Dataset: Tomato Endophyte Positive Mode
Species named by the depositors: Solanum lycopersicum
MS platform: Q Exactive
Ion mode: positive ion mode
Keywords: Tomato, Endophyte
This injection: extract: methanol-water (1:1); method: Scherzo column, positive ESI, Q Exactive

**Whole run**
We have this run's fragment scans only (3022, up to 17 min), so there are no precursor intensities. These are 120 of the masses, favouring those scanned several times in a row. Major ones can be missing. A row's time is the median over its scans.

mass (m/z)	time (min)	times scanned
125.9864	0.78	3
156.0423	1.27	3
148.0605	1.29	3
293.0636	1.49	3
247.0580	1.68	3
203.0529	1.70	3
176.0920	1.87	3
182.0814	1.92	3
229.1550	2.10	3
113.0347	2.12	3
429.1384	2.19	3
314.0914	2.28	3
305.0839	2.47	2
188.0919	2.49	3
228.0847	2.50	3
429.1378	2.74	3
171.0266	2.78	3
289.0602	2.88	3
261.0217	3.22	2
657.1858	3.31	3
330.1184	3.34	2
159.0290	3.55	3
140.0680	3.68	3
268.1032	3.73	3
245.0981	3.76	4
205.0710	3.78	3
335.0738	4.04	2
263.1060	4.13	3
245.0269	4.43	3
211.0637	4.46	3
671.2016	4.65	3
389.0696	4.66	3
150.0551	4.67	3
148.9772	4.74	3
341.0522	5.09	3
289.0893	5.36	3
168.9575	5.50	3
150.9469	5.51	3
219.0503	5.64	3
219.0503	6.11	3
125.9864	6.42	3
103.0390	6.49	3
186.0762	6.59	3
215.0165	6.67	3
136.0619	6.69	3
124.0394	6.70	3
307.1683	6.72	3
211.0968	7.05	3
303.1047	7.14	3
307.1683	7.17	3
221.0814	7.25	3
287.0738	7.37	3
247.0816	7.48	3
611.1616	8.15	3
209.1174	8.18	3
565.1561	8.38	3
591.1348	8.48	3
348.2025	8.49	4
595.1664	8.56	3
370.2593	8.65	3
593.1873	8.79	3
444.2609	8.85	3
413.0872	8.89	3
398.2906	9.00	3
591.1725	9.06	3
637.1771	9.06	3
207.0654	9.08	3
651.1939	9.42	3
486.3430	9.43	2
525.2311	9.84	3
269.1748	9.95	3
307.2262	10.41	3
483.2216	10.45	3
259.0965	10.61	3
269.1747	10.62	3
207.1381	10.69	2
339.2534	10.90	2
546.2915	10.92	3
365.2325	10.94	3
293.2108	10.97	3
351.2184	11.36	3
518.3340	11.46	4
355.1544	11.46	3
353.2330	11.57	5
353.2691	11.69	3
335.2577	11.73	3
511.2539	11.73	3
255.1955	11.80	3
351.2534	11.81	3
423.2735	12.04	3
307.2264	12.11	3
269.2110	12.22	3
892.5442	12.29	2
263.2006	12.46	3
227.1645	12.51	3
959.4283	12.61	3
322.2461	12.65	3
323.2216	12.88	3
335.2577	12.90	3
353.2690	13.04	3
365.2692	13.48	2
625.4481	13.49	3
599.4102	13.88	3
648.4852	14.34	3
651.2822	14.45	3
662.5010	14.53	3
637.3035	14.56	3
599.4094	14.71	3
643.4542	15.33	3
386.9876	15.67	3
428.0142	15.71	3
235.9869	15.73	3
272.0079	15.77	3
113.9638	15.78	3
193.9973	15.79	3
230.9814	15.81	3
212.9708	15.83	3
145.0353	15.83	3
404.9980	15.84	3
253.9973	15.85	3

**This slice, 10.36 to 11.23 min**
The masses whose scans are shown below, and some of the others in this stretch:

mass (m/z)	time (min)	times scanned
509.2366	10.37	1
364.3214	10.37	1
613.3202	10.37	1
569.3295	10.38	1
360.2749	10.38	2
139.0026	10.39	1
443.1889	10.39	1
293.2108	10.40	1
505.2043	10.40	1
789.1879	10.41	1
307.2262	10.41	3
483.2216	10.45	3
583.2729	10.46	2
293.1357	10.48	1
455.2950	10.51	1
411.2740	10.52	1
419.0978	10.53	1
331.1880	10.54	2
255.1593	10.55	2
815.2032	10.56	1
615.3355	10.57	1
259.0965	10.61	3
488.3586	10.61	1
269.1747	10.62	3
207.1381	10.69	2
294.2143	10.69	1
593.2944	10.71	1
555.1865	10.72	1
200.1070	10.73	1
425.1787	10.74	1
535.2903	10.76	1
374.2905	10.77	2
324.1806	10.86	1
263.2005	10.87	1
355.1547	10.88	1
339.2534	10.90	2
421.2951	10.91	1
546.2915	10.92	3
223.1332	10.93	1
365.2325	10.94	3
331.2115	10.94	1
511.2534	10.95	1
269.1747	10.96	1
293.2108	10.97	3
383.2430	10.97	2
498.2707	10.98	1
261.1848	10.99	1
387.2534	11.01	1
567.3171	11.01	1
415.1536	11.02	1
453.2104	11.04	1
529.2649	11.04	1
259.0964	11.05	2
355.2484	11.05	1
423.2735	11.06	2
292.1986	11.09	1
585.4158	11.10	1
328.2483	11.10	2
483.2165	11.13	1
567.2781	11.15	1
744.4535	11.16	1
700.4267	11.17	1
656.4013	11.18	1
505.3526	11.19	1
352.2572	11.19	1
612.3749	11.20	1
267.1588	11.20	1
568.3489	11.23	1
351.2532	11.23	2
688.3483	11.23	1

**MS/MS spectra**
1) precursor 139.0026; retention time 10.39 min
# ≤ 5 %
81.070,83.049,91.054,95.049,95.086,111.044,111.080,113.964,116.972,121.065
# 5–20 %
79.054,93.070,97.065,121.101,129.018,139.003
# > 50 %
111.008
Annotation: The ion is C6H3O4+.
Fragment ions: 139.003 C6H3O4+ precursor | 111.008 C5H3O3+

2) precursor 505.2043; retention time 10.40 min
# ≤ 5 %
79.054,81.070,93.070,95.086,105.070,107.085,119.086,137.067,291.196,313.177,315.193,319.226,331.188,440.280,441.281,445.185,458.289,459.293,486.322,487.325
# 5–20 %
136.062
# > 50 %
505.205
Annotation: Best ion formula, uncertain: C24H34NaO10+.

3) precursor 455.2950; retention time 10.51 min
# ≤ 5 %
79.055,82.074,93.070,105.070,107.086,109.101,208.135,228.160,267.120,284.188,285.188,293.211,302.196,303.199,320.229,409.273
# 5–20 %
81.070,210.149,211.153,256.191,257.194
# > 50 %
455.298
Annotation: Fragments with one fitting formula: 109.101 C8H13+, 107.086 C8H11+, 105.070 C8H9+, 93.070 C7H9+, 81.070 C6H9+, 79.055 C6H7+.

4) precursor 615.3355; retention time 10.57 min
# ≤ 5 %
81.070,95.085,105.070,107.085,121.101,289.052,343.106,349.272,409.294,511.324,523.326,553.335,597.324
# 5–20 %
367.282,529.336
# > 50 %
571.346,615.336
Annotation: Likely formula C29H52O12 ([M+Na]+, ion C29H52NaO12+).
Fragment ions: 615.336 C29H52NaO12+ precursor | 597.324 C29H50NaO11+ | 571.346 C28H52NaO10+ | 553.335 C28H50NaO9+ | 529.336 C26H50NaO9+ | 511.324 C26H48NaO8+ | 367.282 C20H40NaO4+

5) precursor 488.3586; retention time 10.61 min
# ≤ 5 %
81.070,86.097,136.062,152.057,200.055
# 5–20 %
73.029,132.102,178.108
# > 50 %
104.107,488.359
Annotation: Likely CCCCCCC=CCCCCCCCC(=O)OCC(O)COC(OCC[N+](C)(C)C)C(=O)[O-] or a close isomer (C26H49NO7, [M+H]+).
Fragment ions: 488.359 C26H50NO7+ precursor | 178.108 C7H16NO4+ | 132.102 C6H14NO2+ | 104.107 C5H14NO+ | 86.097 C5H12N+ | 73.029 C3H5O2+

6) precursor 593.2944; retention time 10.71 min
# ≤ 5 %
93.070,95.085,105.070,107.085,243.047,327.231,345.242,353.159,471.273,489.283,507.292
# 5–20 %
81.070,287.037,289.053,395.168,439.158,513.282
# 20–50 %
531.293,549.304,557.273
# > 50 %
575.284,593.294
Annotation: Likely formula C29H46O11 ([M+Na]+, ion C29H46NaO11+). Likely class: Prenol lipids.
Fragment ions: 593.294 C29H46NaO11+ precursor | 575.284 C29H44NaO10+ | 549.304 C28H46NaO9+ | 531.293 C28H44NaO8+ | 513.282 C28H42NaO7+ | 507.292 C26H44NaO8+ | 489.283 C26H42NaO7+ | 439.158 C19H28NaO10+ | 395.168 C18H28NaO8+ | 327.231 C20H32NaO2+ | 289.053 C9H14NaO9+ | 287.037 C9H12NaO9+ | 243.047 C8H12NaO7+ | 107.085 C8H11+ | 105.070 C8H9+ | 93.070 C7H9+ | 81.070 C6H9+

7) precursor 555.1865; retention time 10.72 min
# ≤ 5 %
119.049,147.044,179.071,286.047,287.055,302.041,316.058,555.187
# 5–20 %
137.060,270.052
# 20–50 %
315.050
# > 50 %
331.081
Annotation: C29H31O11+ fits the precursor's mass; [M+H]+ of C29H30O11. Structure not assigned.
Fragment ions: 555.187 C29H31O11+ precursor | 331.081 C17H15O7+ | 315.050 C16H11O7+ | 137.060 C8H9O2+

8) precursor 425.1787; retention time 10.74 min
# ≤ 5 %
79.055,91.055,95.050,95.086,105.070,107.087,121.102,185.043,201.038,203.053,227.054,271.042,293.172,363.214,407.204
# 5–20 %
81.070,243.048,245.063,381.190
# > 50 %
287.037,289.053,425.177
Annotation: Likely formula C19H30O9 ([M+Na]+, ion C19H30NaO9+).
Candidates for C19H30O9 [M+Na]+, with the chance of each: C=CC(C)(CCC=C(C)C)OC1OC(COC(=O)CC(=O)O)C(O)C(O)C1O (49%) | CC(C)=CCCC(C)=CCOC1OC(COC(=O)CC(=O)O)C(O)C(O)C1O (18%) | none of these (33%)
Fragment ions: 425.177 C19H30NaO9+ precursor | 381.190 C18H30NaO7+ | 289.053 C9H14NaO9+ | 287.037 C9H12NaO9+ | 245.063 C8H14NaO7+ | 243.048 C8H12NaO7+ | 81.070 C6H9+

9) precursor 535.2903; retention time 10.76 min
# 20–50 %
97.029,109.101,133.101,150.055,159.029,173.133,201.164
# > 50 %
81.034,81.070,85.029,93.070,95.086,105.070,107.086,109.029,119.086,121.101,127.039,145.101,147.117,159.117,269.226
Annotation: The ion is C29H43O9+.
Fragment ions: 269.226 C20H29+ | 201.164 C15H21+ | 173.133 C13H17+ | 159.117 C12H15+ | 159.029 C6H7O5+ | 147.117 C11H15+ | 145.101 C11H13+ | 133.101 C10H13+ | 127.039 C6H7O3+ | 121.101 C9H13+ | 119.086 C9H11+ | 109.101 C8H13+ | 109.029 C6H5O2+ | 107.086 C8H11+ | 105.070 C8H9+ | 97.029 C5H5O2+ | 95.086 C7H11+ | 93.070 C7H9+ | 85.029 C4H5O2+ | 81.070 C6H9+ | 81.034 C5H5O+

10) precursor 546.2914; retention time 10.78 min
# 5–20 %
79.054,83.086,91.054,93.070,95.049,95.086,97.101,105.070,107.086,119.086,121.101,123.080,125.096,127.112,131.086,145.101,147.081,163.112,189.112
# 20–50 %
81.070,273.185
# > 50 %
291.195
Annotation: Likely formula C26H40O11 ([M+NH4]+, ion C26H44NO11+).
Fragment ions: 291.195 C18H27O3+ | 273.185 C18H25O2+ | 189.112 C9H17O4+ | 163.112 C11H15O+ | 147.081 C10H11O+ | 145.101 C11H13+ | 131.086 C10H11+ | 127.112 C8H15O+ | 125.096 C8H13O+ | 123.080 C8H11O+ | 121.101 C9H13+ | 119.086 C9H11+ | 107.086 C8H11+ | 105.070 C8H9+ | 97.101 C7H13+ | 95.086 C7H11+ | 95.049 C6H7O+ | 93.070 C7H9+ | 91.054 C7H7+ | 83.086 C6H11+ | 81.070 C6H9+ | 79.054 C6H7+

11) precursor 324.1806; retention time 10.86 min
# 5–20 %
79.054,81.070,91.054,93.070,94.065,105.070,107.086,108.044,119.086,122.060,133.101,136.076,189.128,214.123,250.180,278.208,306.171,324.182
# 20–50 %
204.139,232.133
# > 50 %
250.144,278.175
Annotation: Likely formula C17H25NO5 ([M+H]+, ion C17H26NO5+).
Fragment ions: 324.182 C17H26NO5+ precursor | 306.171 C17H24NO4+ | 278.175 C16H24NO3+ | 250.180 C15H24NO2+ | 250.144 C14H20NO3+ | 232.133 C14H18NO2+ | 214.123 C14H16NO+ | 204.139 C13H18NO+ | 189.128 C13H17O+ | 136.076 C8H10NO+ | 133.101 C10H13+ | 122.060 C7H8NO+ | 119.086 C9H11+ | 108.044 C6H6NO+ | 107.086 C8H11+ | 105.070 C8H9+ | 94.065 C6H8N+ | 93.070 C7H9+ | 91.054 C7H7+ | 81.070 C6H9+ | 79.054 C6H7+

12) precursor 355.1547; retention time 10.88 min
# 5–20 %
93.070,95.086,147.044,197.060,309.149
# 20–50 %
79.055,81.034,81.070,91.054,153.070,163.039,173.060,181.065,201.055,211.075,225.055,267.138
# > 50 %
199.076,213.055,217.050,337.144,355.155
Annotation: The ion is C21H23O5+.
Fragment ions: 355.155 C21H23O5+ precursor | 337.144 C21H21O4+ | 309.149 C20H21O3+ | 267.138 C18H19O2+ | 225.055 C14H9O3+ | 217.050 C12H9O4+ | 213.055 C13H9O3+ | 211.075 C14H11O2+ | 201.055 C12H9O3+ | 199.076 C13H11O2+ | 197.060 C13H9O2+ | 181.065 C13H9O+ | 173.060 C11H9O2+ | 163.039 C9H7O3+ | 153.070 C12H9+ | 147.044 C9H7O2+ | 95.086 C7H11+ | 93.070 C7H9+ | 91.054 C7H7+ | 81.070 C6H9+ | 81.034 C5H5O+ | 79.055 C6H7+

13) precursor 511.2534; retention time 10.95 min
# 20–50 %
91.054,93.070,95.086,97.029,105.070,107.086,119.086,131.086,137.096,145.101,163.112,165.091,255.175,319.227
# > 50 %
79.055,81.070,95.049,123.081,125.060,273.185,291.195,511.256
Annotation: Appears at about the same time as scan 10, and together they fit one molecule, C26H40O11, as [M+NH4]+ there and [M+H-H2O]+ here. So this ion is probably C26H39O10+.
Fragment ions: 511.256 C26H39O10+ precursor | 319.227 C20H31O3+ | 291.195 C18H27O3+ | 273.185 C18H25O2+ | 255.175 C18H23O+ | 165.091 C10H13O2+ | 163.112 C11H15O+ | 145.101 C11H13+ | 137.096 C9H13O+ | 131.086 C10H11+ | 125.060 C7H9O2+ | 123.081 C8H11O+ | 119.086 C9H11+ | 107.086 C8H11+ | 105.070 C8H9+ | 97.029 C5H5O2+ | 95.086 C7H11+ | 95.049 C6H7O+ | 93.070 C7H9+ | 91.054 C7H7+ | 81.070 C6H9+ | 79.055 C6H7+

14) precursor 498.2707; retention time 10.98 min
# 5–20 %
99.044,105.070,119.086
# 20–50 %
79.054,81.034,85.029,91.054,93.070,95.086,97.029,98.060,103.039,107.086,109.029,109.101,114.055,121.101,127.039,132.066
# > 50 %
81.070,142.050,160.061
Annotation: Best ion formula, uncertain: C25H40NO9+.
Fragment ions: 160.061 C6H10NO4+ | 142.050 C6H8NO3+ | 132.066 C5H10NO3+ | 127.039 C6H7O3+ | 121.101 C9H13+ | 119.086 C9H11+ | 114.055 C5H8NO2+ | 109.101 C8H13+ | 109.029 C6H5O2+ | 107.086 C8H11+ | 105.070 C8H9+ | 103.039 C4H7O3+ | 99.044 C5H7O2+ | 98.060 C5H8NO+ | 97.029 C5H5O2+ | 95.086 C7H11+ | 93.070 C7H9+ | 91.054 C7H7+ | 85.029 C4H5O2+ | 81.070 C6H9+ | 81.034 C5H5O+ | 79.054 C6H7+

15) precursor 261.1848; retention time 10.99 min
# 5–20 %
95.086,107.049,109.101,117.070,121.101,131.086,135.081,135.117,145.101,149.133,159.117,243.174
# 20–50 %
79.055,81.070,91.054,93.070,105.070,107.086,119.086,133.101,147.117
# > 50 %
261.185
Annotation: The ion is C17H25O2+.
Fragment ions: 261.185 C17H25O2+ precursor | 243.174 C17H23O+ | 159.117 C12H15+ | 149.133 C11H17+ | 147.117 C11H15+ | 145.101 C11H13+ | 135.117 C10H15+ | 135.081 C9H11O+ | 133.101 C10H13+ | 131.086 C10H11+ | 121.101 C9H13+ | 119.086 C9H11+ | 117.070 C9H9+ | 109.101 C8H13+ | 107.086 C8H11+ | 107.049 C7H7O+ | 105.070 C8H9+ | 95.086 C7H11+ | 93.070 C7H9+ | 91.054 C7H7+ | 81.070 C6H9+ | 79.055 C6H7+

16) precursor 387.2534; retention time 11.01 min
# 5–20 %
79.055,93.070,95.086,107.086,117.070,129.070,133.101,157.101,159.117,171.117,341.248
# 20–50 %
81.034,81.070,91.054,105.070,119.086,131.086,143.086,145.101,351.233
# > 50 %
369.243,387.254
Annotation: The ion is C24H35O4+.
Fragment ions: 387.254 C24H35O4+ precursor | 369.243 C24H33O3+ | 351.233 C24H31O2+ | 341.248 C23H33O2+ | 171.117 C13H15+ | 159.117 C12H15+ | 157.101 C12H13+ | 145.101 C11H13+ | 143.086 C11H11+ | 133.101 C10H13+ | 131.086 C10H11+ | 129.070 C10H9+ | 119.086 C9H11+ | 117.070 C9H9+ | 107.086 C8H11+ | 105.070 C8H9+ | 95.086 C7H11+ | 93.070 C7H9+ | 91.054 C7H7+ | 81.070 C6H9+ | 81.034 C5H5O+ | 79.055 C6H7+

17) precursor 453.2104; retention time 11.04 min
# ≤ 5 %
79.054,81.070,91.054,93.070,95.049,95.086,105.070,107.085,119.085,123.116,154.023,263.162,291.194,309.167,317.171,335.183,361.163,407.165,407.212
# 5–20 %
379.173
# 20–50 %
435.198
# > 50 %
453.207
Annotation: Formula candidates: C21H34NaO9+, score 0.73; C25H27F2N4O2+, score 0.22. Top candidate: [M+Na]+ of C21H34O9. Assuming C21H34NaO9+: assigned product ions: 435.198 C21H32NaO8+, 379.173 C18H28NaO7+, 361.163 C18H26NaO6+, 335.183 C17H28NaO5+, 317.171 C17H26NaO4+, 309.167 C15H26NaO5+, 291.194 C16H28NaO3+, 263.162 C14H24NaO3+, 123.116 C9H15+, 119.085 C9H11+, 107.085 C8H11+, 105.070 C8H9+, 95.086 C7H11+, 95.049 C6H7O+, 93.070 C7H9+, 91.054 C7H7+, 81.070 C6H9+, 79.054 C6H7+.

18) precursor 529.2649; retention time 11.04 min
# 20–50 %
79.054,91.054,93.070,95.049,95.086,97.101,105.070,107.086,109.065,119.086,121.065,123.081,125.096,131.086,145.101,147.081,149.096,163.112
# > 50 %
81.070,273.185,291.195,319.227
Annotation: The ion is C26H41O11+.
Fragment ions: 319.227 C20H31O3+ | 291.195 C18H27O3+ | 273.185 C18H25O2+ | 163.112 C11H15O+ | 149.096 C10H13O+ | 147.081 C10H11O+ | 145.101 C11H13+ | 131.086 C10H11+ | 125.096 C8H13O+ | 123.081 C8H11O+ | 121.065 C8H9O+ | 119.086 C9H11+ | 109.065 C7H9O+ | 107.086 C8H11+ | 105.070 C8H9+ | 97.101 C7H13+ | 95.086 C7H11+ | 95.049 C6H7O+ | 93.070 C7H9+ | 91.054 C7H7+ | 81.070 C6H9+ | 79.054 C6H7+

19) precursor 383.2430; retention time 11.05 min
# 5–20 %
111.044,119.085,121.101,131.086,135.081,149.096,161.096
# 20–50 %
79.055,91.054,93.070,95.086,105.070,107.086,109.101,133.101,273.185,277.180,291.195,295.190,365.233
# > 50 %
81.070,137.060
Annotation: The ion is C21H35O6+.
Fragment ions: 365.233 C21H33O5+ | 295.190 C17H27O4+ | 291.195 C18H27O3+ | 277.180 C17H25O3+ | 273.185 C18H25O2+ | 161.096 C11H13O+ | 149.096 C10H13O+ | 137.060 C8H9O2+ | 135.081 C9H11O+ | 133.101 C10H13+ | 131.086 C10H11+ | 121.101 C9H13+ | 119.085 C9H11+ | 111.044 C6H7O2+ | 109.101 C8H13+ | 107.086 C8H11+ | 105.070 C8H9+ | 95.086 C7H11+ | 93.070 C7H9+ | 91.054 C7H7+ | 81.070 C6H9+ | 79.055 C6H7+

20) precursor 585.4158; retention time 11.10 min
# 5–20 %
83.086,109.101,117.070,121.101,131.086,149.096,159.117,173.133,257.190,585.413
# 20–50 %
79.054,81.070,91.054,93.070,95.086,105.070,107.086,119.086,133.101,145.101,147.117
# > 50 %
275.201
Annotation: The ion is C36H57O6+.
Fragment ions: 585.413 C36H57O6+ precursor | 275.201 C18H27O2+ | 257.190 C18H25O+ | 173.133 C13H17+ | 159.117 C12H15+ | 149.096 C10H13O+ | 147.117 C11H15+ | 145.101 C11H13+ | 133.101 C10H13+ | 131.086 C10H11+ | 121.101 C9H13+ | 119.086 C9H11+ | 117.070 C9H9+ | 109.101 C8H13+ | 107.086 C8H11+ | 105.070 C8H9+ | 95.086 C7H11+ | 93.070 C7H9+ | 91.054 C7H7+ | 83.086 C6H11+ | 81.070 C6H9+ | 79.054 C6H7+

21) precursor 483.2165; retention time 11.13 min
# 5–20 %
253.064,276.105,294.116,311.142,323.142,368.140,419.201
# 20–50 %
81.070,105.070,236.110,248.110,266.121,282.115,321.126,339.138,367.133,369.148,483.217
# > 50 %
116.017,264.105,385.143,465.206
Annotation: Likely formula C23H34N2O7S ([M+H]+, ion C23H35N2O7S+). A better scan would help confirm this.
Fragment ions: 483.217 C23H35N2O7S+ precursor | 465.206 C23H33N2O6S+ | 419.201 C22H31N2O4S+ | 385.143 C17H25N2O6S+ | 369.148 C17H25N2O5S+ | 368.140 C17H24N2O5S+• | 367.133 C17H23N2O5S+ | 339.138 C16H23N2O4S+ | 323.142 C16H23N2O3S+ | 321.126 C16H21N2O3S+ | 311.142 C15H23N2O3S+ | 294.116 C15H20NO3S+ | 282.115 C14H20NO3S+ | 276.105 C15H18NO2S+ | 266.121 C14H20NO2S+ | 264.105 C14H18NO2S+ | 248.110 C14H18NOS+ | 236.110 C13H18NOS+ | 116.017 C4H6NOS+ | 105.070 C8H9+ | 81.070 C6H9+

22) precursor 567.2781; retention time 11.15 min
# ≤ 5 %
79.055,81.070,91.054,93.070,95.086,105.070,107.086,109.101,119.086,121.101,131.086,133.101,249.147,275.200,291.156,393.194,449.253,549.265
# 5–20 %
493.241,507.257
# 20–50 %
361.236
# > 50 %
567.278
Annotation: Likely formula C27H44O11 ([M+Na]+, ion C27H44NaO11+).
Fragment ions: 567.278 C27H44NaO11+ precursor | 507.257 C25H40NaO9+ | 493.241 C24H38NaO9+ | 361.236 C20H34NaO4+ | 249.147 C13H22NaO3+ | 109.101 C8H13+ | 105.070 C8H9+ | 93.070 C7H9+ | 81.070 C6H9+

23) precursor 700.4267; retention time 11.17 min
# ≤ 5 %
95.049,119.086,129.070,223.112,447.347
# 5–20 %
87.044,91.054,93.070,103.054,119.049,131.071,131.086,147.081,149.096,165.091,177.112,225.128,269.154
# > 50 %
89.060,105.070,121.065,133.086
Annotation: Likely formula C36H58O12 ([M+NH4]+, ion C36H62NO12+).
Fragment ions: 269.154 C18H21O2+ | 225.128 C16H17O+ | 223.112 C16H15O+ | 177.112 C8H17O4+ | 165.091 C10H13O2+ | 149.096 C10H13O+ | 147.081 C10H11O+ | 133.086 C6H13O3+ | 131.086 C10H11+ | 131.071 C6H11O3+ | 121.065 C8H9O+ | 119.049 C8H7O+ | 105.070 C8H9+ | 103.054 C8H7+ | 95.049 C6H7O+ | 93.070 C7H9+ | 91.054 C7H7+ | 89.060 C4H9O2+ | 87.044 C4H7O2+

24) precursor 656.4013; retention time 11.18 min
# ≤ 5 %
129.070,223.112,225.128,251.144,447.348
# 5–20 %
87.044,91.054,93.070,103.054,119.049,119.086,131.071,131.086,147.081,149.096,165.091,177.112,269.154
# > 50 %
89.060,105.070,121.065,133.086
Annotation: Likely formula C34H54O11 ([M+NH4]+, ion C34H58NO11+).
Candidates for C34H54O11 [M+NH4]+, with the chance of each: CC(c1ccccc1)c1ccc(OCCOCCOCCOCCOCCOCCOCCOCCOCCOCCO)cc1 (in silico) (8%) | CC(c1ccccc1)c1ccccc1OCCOCCOCCOCCOCCOCCOCCOCCOCCOCCO (in silico) (3%) | none of these (89%)
Fragment ions: 447.348 C28H47O4+ | 269.154 C18H21O2+ | 225.128 C16H17O+ | 223.112 C16H15O+ | 177.112 C8H17O4+ | 165.091 C10H13O2+ | 149.096 C10H13O+ | 147.081 C10H11O+ | 133.086 C6H13O3+ | 131.086 C10H11+ | 131.071 C6H11O3+ | 129.070 C10H9+ | 121.065 C8H9O+ | 119.086 C9H11+ | 119.049 C8H7O+ | 105.070 C8H9+ | 103.054 C8H7+ | 93.070 C7H9+ | 91.054 C7H7+ | 89.060 C4H9O2+ | 87.044 C4H7O2+

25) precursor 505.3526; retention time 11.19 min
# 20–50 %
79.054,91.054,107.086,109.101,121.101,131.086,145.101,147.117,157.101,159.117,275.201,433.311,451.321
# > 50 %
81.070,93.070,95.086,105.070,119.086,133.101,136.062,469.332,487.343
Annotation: The ion is C30H49O6+.
Fragment ions: 487.343 C30H47O5+ | 469.332 C30H45O4+ | 451.321 C30H43O3+ | 433.311 C30H41O2+ | 275.201 C18H27O2+ | 159.117 C12H15+ | 157.101 C12H13+ | 147.117 C11H15+ | 145.101 C11H13+ | 133.101 C10H13+ | 131.086 C10H11+ | 121.101 C9H13+ | 119.086 C9H11+ | 109.101 C8H13+ | 107.086 C8H11+ | 105.070 C8H9+ | 95.086 C7H11+ | 93.070 C7H9+ | 91.054 C7H7+ | 81.070 C6H9+ | 79.054 C6H7+

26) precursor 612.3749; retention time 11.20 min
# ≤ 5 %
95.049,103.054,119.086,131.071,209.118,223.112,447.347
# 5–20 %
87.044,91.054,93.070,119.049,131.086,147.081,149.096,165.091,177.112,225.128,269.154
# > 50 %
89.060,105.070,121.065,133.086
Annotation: Likely formula C32H50O10 ([M+NH4]+, ion C32H54NO10+).
Candidates for C32H50O10 [M+NH4]+, with the chance of each: CC(c1ccccc1)c1ccc(OCCOCCOCCOCCOCCOCCOCCOCCOCCO)cc1 (in silico) (9%) | OCCOCCOCCOCCOCCOCCOCCOCCOCCOc1ccccc1CCc1ccccc1 (in silico) (3%) | none of these (88%)
Fragment ions: 447.347 C28H47O4+ | 269.154 C18H21O2+ | 225.128 C16H17O+ | 223.112 C16H15O+ | 209.118 C12H17O3+ | 177.112 C8H17O4+ | 165.091 C10H13O2+ | 149.096 C10H13O+ | 147.081 C10H11O+ | 133.086 C6H13O3+ | 131.086 C10H11+ | 131.071 C6H11O3+ | 121.065 C8H9O+ | 119.049 C8H7O+ | 105.070 C8H9+ | 103.054 C8H7+ | 93.070 C7H9+ | 91.054 C7H7+ | 89.060 C4H9O2+ | 87.044 C4H7O2+

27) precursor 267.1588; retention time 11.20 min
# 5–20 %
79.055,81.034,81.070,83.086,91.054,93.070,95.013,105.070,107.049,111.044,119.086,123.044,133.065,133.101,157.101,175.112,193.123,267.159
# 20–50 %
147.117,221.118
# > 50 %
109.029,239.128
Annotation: Likely formula C15H22O4 ([M+H]+, ion C15H23O4+). Likely class: Fatty Acyls.
Candidates for C15H22O4 [M+H]+, with the chance of each: CCOC(=O)CCCCCCCc1ccc(C=O)o1 (in silico) (15%) | none of these (85%)
Fragment ions: 267.159 C15H23O4+ precursor | 239.128 C13H19O4+ | 221.118 C13H17O3+ | 193.123 C12H17O2+ | 175.112 C12H15O+ | 157.101 C12H13+ | 147.117 C11H15+ | 133.101 C10H13+ | 133.065 C9H9O+ | 123.044 C7H7O2+ | 119.086 C9H11+ | 111.044 C6H7O2+ | 109.029 C6H5O2+ | 107.049 C7H7O+ | 105.070 C8H9+ | 95.013 C5H3O2+ | 93.070 C7H9+ | 91.054 C7H7+ | 83.086 C6H11+ | 81.070 C6H9+ | 81.034 C5H5O+ | 79.055 C6H7+

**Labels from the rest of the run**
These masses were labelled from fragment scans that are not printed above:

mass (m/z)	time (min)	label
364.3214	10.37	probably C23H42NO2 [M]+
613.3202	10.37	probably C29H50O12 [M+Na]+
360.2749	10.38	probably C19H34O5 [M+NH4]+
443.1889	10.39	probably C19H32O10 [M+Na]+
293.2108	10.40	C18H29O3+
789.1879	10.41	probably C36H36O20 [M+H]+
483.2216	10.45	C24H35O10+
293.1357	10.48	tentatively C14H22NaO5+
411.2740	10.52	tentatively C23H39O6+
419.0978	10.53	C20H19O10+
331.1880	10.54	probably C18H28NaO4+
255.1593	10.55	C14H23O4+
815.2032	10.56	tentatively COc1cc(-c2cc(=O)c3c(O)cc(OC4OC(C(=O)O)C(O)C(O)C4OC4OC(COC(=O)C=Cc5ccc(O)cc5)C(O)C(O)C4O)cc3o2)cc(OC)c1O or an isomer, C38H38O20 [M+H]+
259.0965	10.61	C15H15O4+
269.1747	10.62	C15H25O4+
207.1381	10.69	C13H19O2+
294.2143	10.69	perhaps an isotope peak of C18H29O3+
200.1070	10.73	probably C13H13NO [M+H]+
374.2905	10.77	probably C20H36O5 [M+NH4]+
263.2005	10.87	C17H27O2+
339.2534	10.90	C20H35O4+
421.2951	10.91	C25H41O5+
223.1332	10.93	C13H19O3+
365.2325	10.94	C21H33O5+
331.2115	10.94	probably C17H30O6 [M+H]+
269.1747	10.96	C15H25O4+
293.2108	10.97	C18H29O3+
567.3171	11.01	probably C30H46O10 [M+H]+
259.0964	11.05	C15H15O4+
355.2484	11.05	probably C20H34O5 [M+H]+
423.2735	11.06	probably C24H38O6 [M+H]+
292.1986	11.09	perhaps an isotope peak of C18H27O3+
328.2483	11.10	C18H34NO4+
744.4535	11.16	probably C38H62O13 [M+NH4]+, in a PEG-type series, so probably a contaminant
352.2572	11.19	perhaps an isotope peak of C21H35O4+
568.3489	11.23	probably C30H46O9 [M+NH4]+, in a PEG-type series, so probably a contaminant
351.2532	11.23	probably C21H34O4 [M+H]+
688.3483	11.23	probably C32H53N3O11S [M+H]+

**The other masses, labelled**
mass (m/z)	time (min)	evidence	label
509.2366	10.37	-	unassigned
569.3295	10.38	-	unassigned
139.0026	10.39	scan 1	C6H3O4+
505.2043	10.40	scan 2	tentatively C24H34NaO10+
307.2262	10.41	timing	probably [M+H-2H2O]+ of the molecule that gives 360.2749 (C19H34O5)
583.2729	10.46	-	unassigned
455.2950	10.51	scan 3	unassigned
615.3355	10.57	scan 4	probably C29H52O12 [M+Na]+
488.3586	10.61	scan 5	likely CCCCCCC=CCCCCCCCC(=O)OCC(O)COC(OCC[N+](C)(C)C)C(=O)[O-] or an isomer, C26H49NO7 [M+H]+
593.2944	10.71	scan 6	probably C29H46O11 [M+Na]+
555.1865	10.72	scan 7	probably C29H30O11 [M+H]+
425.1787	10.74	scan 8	probably C19H30O9 [M+Na]+
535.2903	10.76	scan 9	C29H43O9+
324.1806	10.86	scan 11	probably C17H25NO5 [M+H]+
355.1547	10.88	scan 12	C21H23O5+
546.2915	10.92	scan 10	probably C26H40O11 [M+NH4]+
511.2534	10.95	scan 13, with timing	probably [M+H-H2O]+ of the molecule that gives 546.2915 (C26H40O11)
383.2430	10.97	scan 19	C21H35O6+
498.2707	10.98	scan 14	tentatively C25H40NO9+
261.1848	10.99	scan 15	C17H25O2+
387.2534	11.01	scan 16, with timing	probably [M+H-2H2O]+ of the molecule that gives 423.2735 (C24H38O6)
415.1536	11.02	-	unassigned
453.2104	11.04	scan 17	unassigned
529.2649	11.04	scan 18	C26H41O11+
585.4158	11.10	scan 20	C36H57O6+
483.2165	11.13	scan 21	probably C23H34N2O7S [M+H]+
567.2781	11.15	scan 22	probably C27H44O11 [M+Na]+
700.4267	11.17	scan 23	probably C36H58O12 [M+NH4]+, in a PEG-type series, so probably a contaminant
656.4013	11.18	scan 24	probably C34H54O11 [M+NH4]+, in a PEG-type series, so probably a contaminant
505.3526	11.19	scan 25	C30H49O6+
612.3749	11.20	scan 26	probably C32H50O10 [M+NH4]+, in a PEG-type series, so probably a contaminant
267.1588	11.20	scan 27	probably C15H22O4 [M+H]+

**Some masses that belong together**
- At 10.38 min, 2 masses probably come from one molecule, C19H34O5: 360.2749 [M+NH4]+ and 307.2262 [M+H-2H2O]+.
- At 10.92 min, 2 masses probably come from one molecule, C26H40O11: 546.2915 [M+NH4]+ and 511.2534 [M+H-H2O]+.
- At 11.06 min, 2 masses probably come from one molecule, C24H38O6: 423.2735 [M+H]+ and 387.2534 [M+H-2H2O]+.